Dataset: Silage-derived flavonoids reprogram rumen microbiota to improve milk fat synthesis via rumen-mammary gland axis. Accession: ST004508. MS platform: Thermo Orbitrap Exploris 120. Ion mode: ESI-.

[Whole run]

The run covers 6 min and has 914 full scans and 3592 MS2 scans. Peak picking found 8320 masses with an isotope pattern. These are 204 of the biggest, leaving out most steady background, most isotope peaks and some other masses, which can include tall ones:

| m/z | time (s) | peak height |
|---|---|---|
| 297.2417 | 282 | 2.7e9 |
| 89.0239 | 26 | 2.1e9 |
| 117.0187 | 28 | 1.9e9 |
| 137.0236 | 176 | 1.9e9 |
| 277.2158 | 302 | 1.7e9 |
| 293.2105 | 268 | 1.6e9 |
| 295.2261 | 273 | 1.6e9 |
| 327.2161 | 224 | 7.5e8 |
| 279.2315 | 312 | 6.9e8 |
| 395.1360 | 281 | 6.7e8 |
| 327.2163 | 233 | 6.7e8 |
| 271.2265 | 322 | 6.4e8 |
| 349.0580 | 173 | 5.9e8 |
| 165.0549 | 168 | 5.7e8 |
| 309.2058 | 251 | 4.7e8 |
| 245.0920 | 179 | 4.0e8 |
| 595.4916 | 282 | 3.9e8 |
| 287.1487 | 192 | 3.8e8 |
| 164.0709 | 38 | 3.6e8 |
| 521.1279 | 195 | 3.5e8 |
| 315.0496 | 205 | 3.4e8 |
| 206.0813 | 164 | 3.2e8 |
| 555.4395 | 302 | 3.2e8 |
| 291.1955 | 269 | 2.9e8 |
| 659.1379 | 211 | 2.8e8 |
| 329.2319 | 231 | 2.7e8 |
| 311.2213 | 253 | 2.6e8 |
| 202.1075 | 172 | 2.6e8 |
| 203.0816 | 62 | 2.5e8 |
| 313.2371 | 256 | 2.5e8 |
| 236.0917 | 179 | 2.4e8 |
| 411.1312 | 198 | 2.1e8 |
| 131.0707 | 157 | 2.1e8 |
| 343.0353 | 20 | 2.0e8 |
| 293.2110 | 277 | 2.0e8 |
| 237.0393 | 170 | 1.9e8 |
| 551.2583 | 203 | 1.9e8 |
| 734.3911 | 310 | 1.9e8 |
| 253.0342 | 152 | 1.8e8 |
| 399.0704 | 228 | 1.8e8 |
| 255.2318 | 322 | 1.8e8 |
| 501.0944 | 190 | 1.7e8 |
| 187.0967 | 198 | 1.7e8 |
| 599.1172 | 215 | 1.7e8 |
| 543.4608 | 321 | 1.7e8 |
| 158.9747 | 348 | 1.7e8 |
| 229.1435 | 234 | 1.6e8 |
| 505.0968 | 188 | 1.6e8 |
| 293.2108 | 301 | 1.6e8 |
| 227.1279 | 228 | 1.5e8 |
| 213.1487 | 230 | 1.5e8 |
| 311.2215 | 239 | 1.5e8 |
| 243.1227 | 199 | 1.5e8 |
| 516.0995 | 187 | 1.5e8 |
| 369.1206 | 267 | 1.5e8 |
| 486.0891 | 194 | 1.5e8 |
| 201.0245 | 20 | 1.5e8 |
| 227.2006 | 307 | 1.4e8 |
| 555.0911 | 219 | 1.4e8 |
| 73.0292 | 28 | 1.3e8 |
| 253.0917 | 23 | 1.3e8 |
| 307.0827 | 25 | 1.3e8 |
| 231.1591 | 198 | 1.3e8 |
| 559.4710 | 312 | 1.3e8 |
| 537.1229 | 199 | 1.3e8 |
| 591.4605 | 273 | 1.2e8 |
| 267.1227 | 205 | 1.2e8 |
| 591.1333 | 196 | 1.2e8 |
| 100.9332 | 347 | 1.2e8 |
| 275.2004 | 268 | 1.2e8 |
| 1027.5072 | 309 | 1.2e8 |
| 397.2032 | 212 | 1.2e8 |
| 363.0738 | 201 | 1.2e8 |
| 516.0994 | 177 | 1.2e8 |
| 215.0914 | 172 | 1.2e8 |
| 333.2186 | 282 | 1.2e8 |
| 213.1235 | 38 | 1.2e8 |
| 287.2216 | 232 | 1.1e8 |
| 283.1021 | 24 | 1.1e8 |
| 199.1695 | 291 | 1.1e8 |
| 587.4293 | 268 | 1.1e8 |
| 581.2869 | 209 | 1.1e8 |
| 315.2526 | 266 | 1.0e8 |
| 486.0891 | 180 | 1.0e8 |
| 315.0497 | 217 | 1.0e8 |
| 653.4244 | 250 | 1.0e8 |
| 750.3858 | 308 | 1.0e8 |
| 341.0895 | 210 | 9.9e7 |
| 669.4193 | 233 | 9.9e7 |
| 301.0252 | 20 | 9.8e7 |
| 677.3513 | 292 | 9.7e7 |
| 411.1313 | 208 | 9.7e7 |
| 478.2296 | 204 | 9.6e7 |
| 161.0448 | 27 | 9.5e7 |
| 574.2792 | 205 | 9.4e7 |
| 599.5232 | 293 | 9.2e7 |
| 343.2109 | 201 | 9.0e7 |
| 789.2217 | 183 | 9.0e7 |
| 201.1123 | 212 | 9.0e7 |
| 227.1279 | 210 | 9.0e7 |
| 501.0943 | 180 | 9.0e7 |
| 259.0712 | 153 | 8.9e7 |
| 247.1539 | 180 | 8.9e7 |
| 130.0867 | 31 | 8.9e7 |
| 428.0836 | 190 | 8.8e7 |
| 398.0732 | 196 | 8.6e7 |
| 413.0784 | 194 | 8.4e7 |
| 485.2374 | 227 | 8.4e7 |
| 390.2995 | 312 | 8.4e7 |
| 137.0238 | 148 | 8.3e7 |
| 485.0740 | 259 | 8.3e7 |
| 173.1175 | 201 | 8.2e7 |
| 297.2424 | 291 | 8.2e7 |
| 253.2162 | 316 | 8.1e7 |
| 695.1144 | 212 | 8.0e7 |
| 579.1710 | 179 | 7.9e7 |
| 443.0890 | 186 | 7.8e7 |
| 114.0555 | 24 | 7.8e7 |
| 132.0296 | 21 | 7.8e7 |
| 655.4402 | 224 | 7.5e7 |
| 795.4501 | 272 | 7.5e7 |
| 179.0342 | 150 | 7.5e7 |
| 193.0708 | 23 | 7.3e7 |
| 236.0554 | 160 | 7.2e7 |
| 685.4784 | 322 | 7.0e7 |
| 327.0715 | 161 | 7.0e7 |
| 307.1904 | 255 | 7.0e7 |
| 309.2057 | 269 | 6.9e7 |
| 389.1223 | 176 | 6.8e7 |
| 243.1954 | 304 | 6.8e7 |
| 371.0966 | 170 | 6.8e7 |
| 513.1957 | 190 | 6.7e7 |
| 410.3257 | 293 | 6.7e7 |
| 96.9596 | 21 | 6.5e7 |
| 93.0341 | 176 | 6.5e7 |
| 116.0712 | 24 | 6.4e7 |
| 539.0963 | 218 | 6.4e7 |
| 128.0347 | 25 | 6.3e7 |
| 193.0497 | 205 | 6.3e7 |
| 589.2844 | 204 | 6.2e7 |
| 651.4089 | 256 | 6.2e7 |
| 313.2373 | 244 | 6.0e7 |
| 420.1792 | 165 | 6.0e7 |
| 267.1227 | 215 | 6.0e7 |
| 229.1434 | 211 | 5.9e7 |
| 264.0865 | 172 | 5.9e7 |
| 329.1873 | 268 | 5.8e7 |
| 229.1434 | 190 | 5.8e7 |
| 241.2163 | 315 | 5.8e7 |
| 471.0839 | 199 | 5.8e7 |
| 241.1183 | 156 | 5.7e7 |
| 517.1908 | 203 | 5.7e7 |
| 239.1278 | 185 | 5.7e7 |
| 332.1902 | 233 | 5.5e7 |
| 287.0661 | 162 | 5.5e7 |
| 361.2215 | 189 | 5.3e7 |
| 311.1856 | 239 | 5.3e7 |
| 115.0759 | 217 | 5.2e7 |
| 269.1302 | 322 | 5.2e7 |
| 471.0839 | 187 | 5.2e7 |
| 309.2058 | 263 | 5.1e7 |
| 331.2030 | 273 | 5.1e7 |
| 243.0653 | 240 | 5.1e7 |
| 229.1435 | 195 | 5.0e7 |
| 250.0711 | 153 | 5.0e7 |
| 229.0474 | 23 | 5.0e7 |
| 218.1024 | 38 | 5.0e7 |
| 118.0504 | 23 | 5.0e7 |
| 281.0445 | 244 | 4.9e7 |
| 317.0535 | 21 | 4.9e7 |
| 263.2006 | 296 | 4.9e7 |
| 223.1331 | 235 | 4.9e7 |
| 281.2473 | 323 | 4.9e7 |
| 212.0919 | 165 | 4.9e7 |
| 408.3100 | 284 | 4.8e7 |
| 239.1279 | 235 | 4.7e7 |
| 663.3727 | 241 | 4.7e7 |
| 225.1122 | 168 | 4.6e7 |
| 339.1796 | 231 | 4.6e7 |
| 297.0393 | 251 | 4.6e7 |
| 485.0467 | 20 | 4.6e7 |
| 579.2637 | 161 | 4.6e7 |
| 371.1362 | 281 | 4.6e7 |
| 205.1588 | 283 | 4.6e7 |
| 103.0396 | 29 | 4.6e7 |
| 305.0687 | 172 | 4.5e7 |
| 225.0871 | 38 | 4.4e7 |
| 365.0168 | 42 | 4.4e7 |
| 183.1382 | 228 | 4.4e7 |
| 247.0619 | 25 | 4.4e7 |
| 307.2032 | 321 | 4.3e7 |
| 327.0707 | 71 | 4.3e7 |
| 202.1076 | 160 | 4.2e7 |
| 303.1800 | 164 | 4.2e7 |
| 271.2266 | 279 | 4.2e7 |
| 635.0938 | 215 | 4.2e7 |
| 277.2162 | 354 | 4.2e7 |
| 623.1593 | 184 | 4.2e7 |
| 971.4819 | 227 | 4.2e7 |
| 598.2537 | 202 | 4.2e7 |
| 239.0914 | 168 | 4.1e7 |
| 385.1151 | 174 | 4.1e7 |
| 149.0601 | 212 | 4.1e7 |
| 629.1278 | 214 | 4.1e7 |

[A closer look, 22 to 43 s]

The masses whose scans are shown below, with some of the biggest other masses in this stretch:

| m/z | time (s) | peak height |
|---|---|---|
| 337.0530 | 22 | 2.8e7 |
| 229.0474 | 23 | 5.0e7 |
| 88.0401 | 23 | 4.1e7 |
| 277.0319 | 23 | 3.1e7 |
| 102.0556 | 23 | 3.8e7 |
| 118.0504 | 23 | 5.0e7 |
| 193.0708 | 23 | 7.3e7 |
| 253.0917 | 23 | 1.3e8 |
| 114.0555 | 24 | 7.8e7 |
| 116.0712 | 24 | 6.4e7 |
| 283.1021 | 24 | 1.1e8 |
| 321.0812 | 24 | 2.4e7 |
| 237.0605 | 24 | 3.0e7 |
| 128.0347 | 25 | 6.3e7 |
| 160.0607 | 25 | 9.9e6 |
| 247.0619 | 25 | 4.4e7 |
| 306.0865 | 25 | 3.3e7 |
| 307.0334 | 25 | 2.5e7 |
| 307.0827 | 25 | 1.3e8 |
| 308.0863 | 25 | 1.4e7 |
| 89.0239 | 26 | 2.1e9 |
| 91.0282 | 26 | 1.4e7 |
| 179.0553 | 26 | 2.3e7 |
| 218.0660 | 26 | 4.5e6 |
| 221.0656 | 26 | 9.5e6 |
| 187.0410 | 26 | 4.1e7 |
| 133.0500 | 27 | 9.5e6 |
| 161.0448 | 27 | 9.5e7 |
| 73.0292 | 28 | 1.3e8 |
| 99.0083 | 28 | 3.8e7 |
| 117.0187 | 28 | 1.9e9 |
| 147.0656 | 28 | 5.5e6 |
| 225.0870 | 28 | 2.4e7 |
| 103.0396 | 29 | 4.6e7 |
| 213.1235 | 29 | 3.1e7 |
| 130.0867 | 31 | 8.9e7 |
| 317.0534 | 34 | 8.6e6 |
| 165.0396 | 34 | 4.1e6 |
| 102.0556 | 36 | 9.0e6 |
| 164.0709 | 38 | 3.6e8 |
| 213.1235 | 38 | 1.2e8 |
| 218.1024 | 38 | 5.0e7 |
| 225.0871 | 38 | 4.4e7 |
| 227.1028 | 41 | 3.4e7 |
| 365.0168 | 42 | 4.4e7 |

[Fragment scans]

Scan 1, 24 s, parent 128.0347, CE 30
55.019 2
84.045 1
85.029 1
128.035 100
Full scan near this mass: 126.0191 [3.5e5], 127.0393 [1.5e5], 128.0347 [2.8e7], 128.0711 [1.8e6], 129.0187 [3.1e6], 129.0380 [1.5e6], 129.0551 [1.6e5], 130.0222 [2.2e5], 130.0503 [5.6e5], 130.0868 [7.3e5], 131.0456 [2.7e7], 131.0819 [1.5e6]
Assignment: Likely formula C5H7NO3 ([M-H]-, ion C5H6NO3-).
Chance of each structure for C5H7NO3 [M-H]-: dimethadione, CC1(C)OC(=O)N=C1O: 0.38; N-Acryloylglycine, C=CC(=O)NCC(=O)O: 0.11; 5-ethyl-1,3-oxazolidine-2,4-dione, CCC1OC(=O)NC1=O: 0.04; not listed: 0.47
Peaks: 55.019 C3H3O- loss of C2H3NO2; 84.045 C4H6NO- loss of CO2; 85.029 C4H5O2- loss of HNCO; 128.035 precursor

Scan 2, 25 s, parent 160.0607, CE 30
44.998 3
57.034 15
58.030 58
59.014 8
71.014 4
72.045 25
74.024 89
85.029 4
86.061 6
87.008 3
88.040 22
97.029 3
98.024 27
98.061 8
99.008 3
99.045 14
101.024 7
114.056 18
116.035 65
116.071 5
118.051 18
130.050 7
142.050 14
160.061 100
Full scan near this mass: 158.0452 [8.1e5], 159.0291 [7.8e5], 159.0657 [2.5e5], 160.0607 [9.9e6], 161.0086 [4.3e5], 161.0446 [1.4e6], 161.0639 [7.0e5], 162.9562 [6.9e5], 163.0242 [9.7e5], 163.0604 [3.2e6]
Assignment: The ion is C6H10NO4-.
Peaks: 57.034 C3H5O- loss of C3H5NO3; 58.030 C2H4NO- loss of C4H6O3; 59.014 C2H3O2- loss of C4H7NO2; 72.045 C3H6NO- loss of C3H4O3; 74.024 C2H4NO2- loss of C4H6O2; 85.029 C4H5O2- loss of C2H5NO2; 86.061 C4H8NO- loss of C2H2O3; 88.040 C3H6NO2- loss of C3H4O2; 98.024 C4H4NO2- loss of C2H6O2; 98.061 C5H8NO- loss of CH2O3; 99.045 C5H7O2- loss of CH3NO2; 101.024 C4H5O3- loss of C2H5NO; 114.056 C5H8NO2- loss of CH2O2; 116.035 C4H6NO3- loss of C2H4O; 116.071 C5H10NO2- loss of CO2; 118.051 C4H8NO3- loss of C2H2O; 130.050 C5H8NO3- loss of CH2O; 142.050 C6H8NO3- loss of H2O; 160.061 precursor

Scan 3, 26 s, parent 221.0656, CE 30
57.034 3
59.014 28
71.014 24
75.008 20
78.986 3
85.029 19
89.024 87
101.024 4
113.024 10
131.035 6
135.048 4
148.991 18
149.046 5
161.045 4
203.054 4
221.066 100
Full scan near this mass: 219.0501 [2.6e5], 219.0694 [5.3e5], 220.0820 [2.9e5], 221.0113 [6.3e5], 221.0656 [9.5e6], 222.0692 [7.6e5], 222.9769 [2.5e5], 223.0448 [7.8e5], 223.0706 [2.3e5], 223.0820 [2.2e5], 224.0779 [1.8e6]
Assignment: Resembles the [M-H-H2O]- spectrum of Gluconic acid (O=C(O)C(O)C(O)C(O)C(O)CO, m/z 177.0405); the precursor differs by +C2H4O. That gives C8H13O7-. Treat the relationship as a lead only.
Peaks: 57.034 C3H5O- loss of C5H8O6; 59.014 C2H3O2- loss of C6H10O5; 71.014 C3H3O2- loss of C5H10O5; 75.008 C2H3O3- loss of C6H10O4; 85.029 C4H5O2- loss of C4H8O5; 89.024 C3H5O3- loss of C5H8O4; 101.024 C4H5O3- loss of C4H8O4; 113.024 C5H5O3- loss of C3H8O4; 131.035 C5H7O4- loss of C3H6O3; 149.046 C5H9O5- loss of C3H4O2; 161.045 C6H9O5- loss of C2H4O2; 221.066 precursor

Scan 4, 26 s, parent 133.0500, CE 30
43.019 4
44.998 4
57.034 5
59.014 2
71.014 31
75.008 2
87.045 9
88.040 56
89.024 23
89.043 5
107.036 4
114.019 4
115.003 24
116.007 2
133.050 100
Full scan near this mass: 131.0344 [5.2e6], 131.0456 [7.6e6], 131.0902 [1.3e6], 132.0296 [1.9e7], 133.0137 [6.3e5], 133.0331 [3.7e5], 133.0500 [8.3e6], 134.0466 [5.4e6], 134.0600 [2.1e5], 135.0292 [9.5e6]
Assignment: The ion is C5H9O4-.

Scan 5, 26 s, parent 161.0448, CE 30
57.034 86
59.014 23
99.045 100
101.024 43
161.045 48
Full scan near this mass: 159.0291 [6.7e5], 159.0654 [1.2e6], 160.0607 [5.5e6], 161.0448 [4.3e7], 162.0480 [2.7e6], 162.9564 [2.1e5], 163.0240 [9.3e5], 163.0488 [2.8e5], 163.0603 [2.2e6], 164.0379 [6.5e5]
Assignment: Meglutol, C6H10O5, [M-H]-, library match (level 2). SMILES CC(O)(CC(=O)O)CC(=O)O. Class: Lipids and lipid-like molecules > Fatty Acyls.
Peaks: 57.034 C3H5O- loss of C3H4O4; 59.014 C2H3O2- acetate or sugar cross-ring ion; 99.045 C5H7O2- loss of CH2O3; 101.024 C4H5O3- loss of C2H4O2; 161.045 precursor

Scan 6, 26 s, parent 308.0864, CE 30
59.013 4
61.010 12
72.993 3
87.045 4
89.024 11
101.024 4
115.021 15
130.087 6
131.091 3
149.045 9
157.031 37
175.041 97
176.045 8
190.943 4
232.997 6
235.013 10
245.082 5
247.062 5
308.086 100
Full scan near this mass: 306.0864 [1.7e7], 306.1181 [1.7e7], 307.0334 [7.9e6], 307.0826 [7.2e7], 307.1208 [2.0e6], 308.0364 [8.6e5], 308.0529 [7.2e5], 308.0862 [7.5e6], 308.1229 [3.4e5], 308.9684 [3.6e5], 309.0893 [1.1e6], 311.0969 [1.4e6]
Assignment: Low-mass fragments fit 149.045 C5H9O5-, 130.087 C6H12NO2-, 89.024 C3H5O3-.

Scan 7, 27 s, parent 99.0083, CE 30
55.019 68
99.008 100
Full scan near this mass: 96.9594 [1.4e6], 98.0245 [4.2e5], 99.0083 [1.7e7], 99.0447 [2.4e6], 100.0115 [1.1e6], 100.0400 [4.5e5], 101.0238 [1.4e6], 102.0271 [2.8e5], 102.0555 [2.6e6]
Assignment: Likely formula C4H4O3 ([M-H]-, ion C4H3O3-).
Chance of each structure for C4H4O3 [M-H]-: Succinic anhydride, O=C1CCC(=O)O1: 0.23; 2-hydroxybuta-2,3-dienoic acid, C=C=C(O)C(=O)O: 0.05; not listed: 0.72
Peaks: 55.019 C3H3O- loss of CO2; 99.008 precursor

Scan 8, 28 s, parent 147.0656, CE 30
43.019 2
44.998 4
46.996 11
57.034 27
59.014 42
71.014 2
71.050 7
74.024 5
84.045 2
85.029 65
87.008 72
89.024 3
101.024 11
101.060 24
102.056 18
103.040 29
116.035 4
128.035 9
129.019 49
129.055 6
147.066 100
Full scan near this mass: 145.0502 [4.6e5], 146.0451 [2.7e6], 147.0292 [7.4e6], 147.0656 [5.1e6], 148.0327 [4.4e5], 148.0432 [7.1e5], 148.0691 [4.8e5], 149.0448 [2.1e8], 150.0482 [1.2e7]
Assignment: The ion is C6H11O4-. A better scan would help confirm this. The spectrum may be mixed.
Peaks: 44.998 CHO2- loss of C5H10O2; 57.034 C3H5O- loss of C3H6O3; 59.014 C2H3O2- loss of C4H8O2; 71.050 C4H7O- loss of C2H4O3; 85.029 C4H5O2- loss of C2H6O2; 87.008 C3H3O3- loss of C3H8O; 89.024 C3H5O3- loss of C3H6O; 101.024 C4H5O3- loss of C2H6O; 101.060 C5H9O2- loss of CH2O2; 103.040 C4H7O3- loss of C2H4O; 129.055 C6H9O3- loss of H2O; 147.066 precursor

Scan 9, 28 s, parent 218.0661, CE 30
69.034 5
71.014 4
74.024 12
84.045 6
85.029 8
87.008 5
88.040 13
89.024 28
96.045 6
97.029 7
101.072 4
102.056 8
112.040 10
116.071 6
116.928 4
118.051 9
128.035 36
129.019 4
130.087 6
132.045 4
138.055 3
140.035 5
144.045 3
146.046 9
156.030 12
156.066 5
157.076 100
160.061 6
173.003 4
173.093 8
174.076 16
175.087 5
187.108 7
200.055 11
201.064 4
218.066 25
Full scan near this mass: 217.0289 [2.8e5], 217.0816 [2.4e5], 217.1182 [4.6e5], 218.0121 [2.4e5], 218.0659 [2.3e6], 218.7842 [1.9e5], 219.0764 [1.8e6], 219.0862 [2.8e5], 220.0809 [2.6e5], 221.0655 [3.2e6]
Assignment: The ion is C8H12NO6-.
Peaks: 69.034 C4H5O- loss of C4H7NO5; 71.014 C3H3O2- loss of C5H9NO4; 74.024 C2H4NO2- loss of C6H8O4; 84.045 C4H6NO- loss of C4H6O5; 85.029 C4H5O2- loss of C4H7NO4; 87.008 C3H3O3- loss of C5H9NO3; 88.040 C3H6NO2- loss of C5H6O4; 89.024 C3H5O3- loss of C5H7NO3; 96.045 C5H6NO- loss of C3H6O5; 97.029 C5H5O2- loss of C3H7NO4; 102.056 C4H8NO2- loss of C4H4O4; 112.040 C5H6NO2- loss of C3H6O4; 116.071 C5H10NO2- loss of C3H2O4; 118.051 C4H8NO3- loss of C4H4O3; 128.035 C5H6NO3- loss of C3H6O3; 129.019 C5H5O4- loss of C3H7NO2; 130.087 C6H12NO2- loss of C2O4; 140.035 C6H6NO3- loss of C2H6O3; 146.046 C5H8NO4- loss of C3H4O2; 156.030 C6H6NO4- loss of C2H6O2; 156.066 C7H10NO3- loss of CH2O3; 160.061 C6H10NO4- loss of C2H2O2; 174.076 C7H12NO4- loss of CO2; 200.055 C8H10NO5- loss of H2O; 218.066 precursor

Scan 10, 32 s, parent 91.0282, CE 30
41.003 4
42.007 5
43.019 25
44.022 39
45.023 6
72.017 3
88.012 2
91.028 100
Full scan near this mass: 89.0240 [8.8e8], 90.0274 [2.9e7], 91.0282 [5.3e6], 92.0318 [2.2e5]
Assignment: Low-mass fragments fit 43.019 C2H3O-.

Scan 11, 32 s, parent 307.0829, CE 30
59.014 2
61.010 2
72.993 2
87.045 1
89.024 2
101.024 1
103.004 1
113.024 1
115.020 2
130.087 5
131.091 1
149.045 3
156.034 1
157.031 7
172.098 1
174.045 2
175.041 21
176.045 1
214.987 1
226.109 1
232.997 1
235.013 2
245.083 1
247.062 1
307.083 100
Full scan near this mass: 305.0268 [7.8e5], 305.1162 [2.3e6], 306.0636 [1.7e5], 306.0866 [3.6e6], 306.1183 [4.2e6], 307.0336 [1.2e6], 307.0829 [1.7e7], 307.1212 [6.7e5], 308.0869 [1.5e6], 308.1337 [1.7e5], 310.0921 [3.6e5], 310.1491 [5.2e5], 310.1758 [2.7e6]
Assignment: Precursor loses C5H8O4 to 175.041. Low-mass fragments fit 149.045 C5H9O5-, 130.087 C6H12NO2-, 89.024 C3H5O3-, 72.993 C2HO3-, 59.014 C2H3O2-.

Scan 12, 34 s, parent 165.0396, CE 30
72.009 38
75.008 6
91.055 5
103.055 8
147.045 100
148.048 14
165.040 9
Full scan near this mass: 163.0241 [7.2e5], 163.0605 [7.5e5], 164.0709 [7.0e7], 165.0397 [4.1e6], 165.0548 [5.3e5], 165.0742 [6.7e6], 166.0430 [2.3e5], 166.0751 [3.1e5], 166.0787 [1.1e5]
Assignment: The ion is C5H9O6-. Some main peaks are unassigned, so the spectrum may be mixed. The spectrum may be mixed.

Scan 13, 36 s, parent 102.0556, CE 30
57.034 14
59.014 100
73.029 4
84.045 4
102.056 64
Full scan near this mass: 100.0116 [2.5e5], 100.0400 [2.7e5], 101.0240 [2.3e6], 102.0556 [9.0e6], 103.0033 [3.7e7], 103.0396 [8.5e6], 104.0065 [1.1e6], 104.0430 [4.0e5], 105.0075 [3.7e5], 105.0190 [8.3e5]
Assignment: The ion is C4H8NO2-.
Peaks: 57.034 C3H5O- loss of CH3NO; 59.014 C2H3O2- loss of C2H5N; 73.029 C3H5O2- loss of CH3N; 102.056 precursor

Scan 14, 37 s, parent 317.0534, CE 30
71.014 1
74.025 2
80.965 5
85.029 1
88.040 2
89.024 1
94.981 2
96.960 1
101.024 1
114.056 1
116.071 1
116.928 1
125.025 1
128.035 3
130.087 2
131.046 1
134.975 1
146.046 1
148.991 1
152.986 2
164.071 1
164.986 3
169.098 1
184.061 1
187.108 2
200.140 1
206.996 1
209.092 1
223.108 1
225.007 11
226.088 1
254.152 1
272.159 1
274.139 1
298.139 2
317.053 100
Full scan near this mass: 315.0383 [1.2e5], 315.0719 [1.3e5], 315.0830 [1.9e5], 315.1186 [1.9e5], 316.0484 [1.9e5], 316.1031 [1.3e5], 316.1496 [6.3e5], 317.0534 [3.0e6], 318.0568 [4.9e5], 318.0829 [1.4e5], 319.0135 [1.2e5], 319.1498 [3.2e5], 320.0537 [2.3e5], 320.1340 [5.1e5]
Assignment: Likely formula C9H18O10S ([M-H]-, ion C9H17O10S-).
Chance of each structure for C9H18O10S [M-H]-: O=S(=O)(O)CC1OC(OCC(O)CO)C(O)C(O)C1O: 0.13; O=S(=O)(O)CC1OC(OC(CO)CO)C(O)C(O)C1O: 0.12; not listed: 0.75
Peaks: 71.014 C3H3O2-; 80.965 HO3S-; 85.029 C4H5O2-; 89.024 C3H5O3-; 94.981 CH3O3S-; 96.960 HO4S-; 101.024 C4H5O3-; 125.025 C6H5O3-; 134.975 C3H3O4S- loss of C6H14O6; 148.991 C4H5O4S- loss of C5H12O6; 152.986 C3H5O5S- loss of C6H12O5; 164.986 C4H5O5S- loss of C5H12O5; 206.996 C6H7O6S-; 225.007 C6H9O7S- loss of C3H8O3; 317.053 precursor

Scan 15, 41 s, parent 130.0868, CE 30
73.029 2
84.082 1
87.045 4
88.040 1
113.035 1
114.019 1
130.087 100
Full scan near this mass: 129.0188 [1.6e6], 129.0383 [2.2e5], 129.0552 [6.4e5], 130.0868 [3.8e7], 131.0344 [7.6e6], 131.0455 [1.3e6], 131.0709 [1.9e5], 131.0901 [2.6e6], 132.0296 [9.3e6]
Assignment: The ion is C6H12NO2-. Likely class: Carboxylic acids and derivatives.
Peaks: 73.029 C3H5O2- loss of C3H7N; 84.082 C5H10N- loss of CH2O2; 87.045 C4H7O2- loss of C2H5N; 88.040 C3H6NO2- loss of C3H6; 130.087 precursor

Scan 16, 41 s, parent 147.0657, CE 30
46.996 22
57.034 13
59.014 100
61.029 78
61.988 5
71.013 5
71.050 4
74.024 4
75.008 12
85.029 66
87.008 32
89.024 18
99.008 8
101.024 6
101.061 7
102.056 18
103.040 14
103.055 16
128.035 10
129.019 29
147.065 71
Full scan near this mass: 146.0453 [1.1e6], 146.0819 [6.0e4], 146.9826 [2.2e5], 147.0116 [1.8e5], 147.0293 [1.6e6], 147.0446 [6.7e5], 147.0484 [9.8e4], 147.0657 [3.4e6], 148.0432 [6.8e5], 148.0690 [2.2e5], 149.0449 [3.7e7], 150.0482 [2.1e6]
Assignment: The ion is C6H11O4-.
Peaks: 57.034 C3H5O- loss of C3H6O3; 59.014 C2H3O2- loss of C4H8O2; 61.029 C2H5O2- loss of C4H6O2; 71.013 C3H3O2- loss of C3H8O2; 75.008 C2H3O3- loss of C4H8O; 85.029 C4H5O2- loss of C2H6O2; 87.008 C3H3O3- loss of C3H8O; 89.024 C3H5O3- loss of C3H6O; 99.008 C4H3O3-; 101.024 C4H5O3- loss of C2H6O; 101.061 C5H9O2- loss of CH2O2; 103.040 C4H7O3- loss of C2H4O; 147.065 precursor

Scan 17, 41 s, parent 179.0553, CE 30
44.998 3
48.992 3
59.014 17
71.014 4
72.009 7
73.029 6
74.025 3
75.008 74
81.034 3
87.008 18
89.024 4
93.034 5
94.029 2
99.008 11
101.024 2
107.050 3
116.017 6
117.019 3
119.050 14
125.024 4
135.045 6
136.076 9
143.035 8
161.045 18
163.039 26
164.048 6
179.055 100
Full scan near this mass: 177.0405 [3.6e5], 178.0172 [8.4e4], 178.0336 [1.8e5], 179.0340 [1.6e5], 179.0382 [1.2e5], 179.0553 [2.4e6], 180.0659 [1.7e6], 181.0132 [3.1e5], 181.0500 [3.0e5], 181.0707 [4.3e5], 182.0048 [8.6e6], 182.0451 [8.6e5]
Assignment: The ion is C6H11O6-.
Peaks: 44.998 CHO2- loss of C5H10O4; 59.014 C2H3O2- loss of C4H8O4; 71.014 C3H3O2- loss of C3H8O4; 73.029 C3H5O2- loss of C3H6O4; 75.008 C2H3O3- loss of C4H8O3; 81.034 C5H5O-; 87.008 C3H3O3- loss of C3H8O3; 89.024 C3H5O3- loss of C3H6O3; 99.008 C4H3O3-; 125.024 C6H5O3- loss of 3 H2O; 143.035 C6H7O4- loss of 2 H2O; 161.045 C6H9O5- loss of H2O; 179.055 precursor

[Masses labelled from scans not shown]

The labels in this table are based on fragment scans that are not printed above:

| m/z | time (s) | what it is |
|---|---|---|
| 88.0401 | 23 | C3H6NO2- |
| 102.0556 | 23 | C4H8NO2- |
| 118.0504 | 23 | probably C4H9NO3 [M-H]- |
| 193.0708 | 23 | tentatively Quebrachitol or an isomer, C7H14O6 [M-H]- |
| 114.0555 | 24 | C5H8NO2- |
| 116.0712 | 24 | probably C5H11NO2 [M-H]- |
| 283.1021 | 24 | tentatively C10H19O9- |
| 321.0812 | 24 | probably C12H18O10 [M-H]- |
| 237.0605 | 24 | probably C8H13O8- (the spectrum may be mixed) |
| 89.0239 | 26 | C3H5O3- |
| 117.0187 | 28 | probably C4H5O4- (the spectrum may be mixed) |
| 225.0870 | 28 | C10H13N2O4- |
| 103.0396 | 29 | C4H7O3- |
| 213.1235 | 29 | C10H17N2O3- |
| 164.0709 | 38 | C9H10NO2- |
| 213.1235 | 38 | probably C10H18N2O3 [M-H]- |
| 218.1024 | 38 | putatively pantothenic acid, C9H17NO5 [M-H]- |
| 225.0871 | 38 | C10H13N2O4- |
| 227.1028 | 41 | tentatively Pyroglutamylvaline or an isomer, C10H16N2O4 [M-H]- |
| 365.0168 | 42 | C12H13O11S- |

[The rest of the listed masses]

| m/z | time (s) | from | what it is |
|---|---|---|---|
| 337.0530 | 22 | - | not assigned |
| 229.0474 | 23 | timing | probably [M+Cl]- of the molecule that gives 193.0708 (tentatively Quebrachitol or an isomer) |
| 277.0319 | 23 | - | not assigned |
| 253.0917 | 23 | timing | probably [M+CH3COO]- of the molecule that gives 193.0708 (tentatively Quebrachitol or an isomer) |
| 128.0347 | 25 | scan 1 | probably C5H7NO3 [M-H]- |
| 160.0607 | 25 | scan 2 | C6H10NO4- |
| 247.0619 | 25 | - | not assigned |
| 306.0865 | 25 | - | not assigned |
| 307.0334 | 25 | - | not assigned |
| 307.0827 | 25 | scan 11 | not assigned |
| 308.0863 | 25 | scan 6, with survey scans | probably an isotope peak of 306.0865 |
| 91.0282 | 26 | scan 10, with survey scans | probably an isotope peak of 89.0239 |
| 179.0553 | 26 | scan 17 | C6H11O6-, which with 133.0500 and 99.0083 fits [M+HCOO]- of C5H10O4 |
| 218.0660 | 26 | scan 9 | C8H12NO6- |
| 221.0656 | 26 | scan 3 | C8H13O7- |
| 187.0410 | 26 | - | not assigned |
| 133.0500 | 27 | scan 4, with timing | probably [M-H]- of the molecule that gives 179.0553 (C5H10O4) |
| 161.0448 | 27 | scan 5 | putatively Meglutol, C6H10O5 [M-H]- |
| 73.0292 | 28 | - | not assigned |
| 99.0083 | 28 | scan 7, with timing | C4H3O3-, probably an in-source fragment of the molecule that gives 179.0553 (C5H10O4) |
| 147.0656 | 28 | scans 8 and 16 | probably C6H11O4- (the spectrum may be mixed) |
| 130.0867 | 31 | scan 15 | C6H12NO2- |
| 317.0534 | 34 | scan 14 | probably C9H18O10S [M-H]- |
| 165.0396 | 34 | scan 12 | probably C5H9O6- (the spectrum may be mixed) |
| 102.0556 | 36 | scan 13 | C4H8NO2- |

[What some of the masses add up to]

- At 23 s, 3 masses probably come from one molecule, tentatively Quebrachitol or an isomer (C7H14O6): 193.0708 [M-H]-, 253.0917 [M+CH3COO]- and 229.0474 [M+Cl]-.
- At 26 s, 3 masses probably come from one molecule, C5H10O4: 179.0553 [M+HCOO]-, 133.0500 [M-H]- and 99.0083 fragment.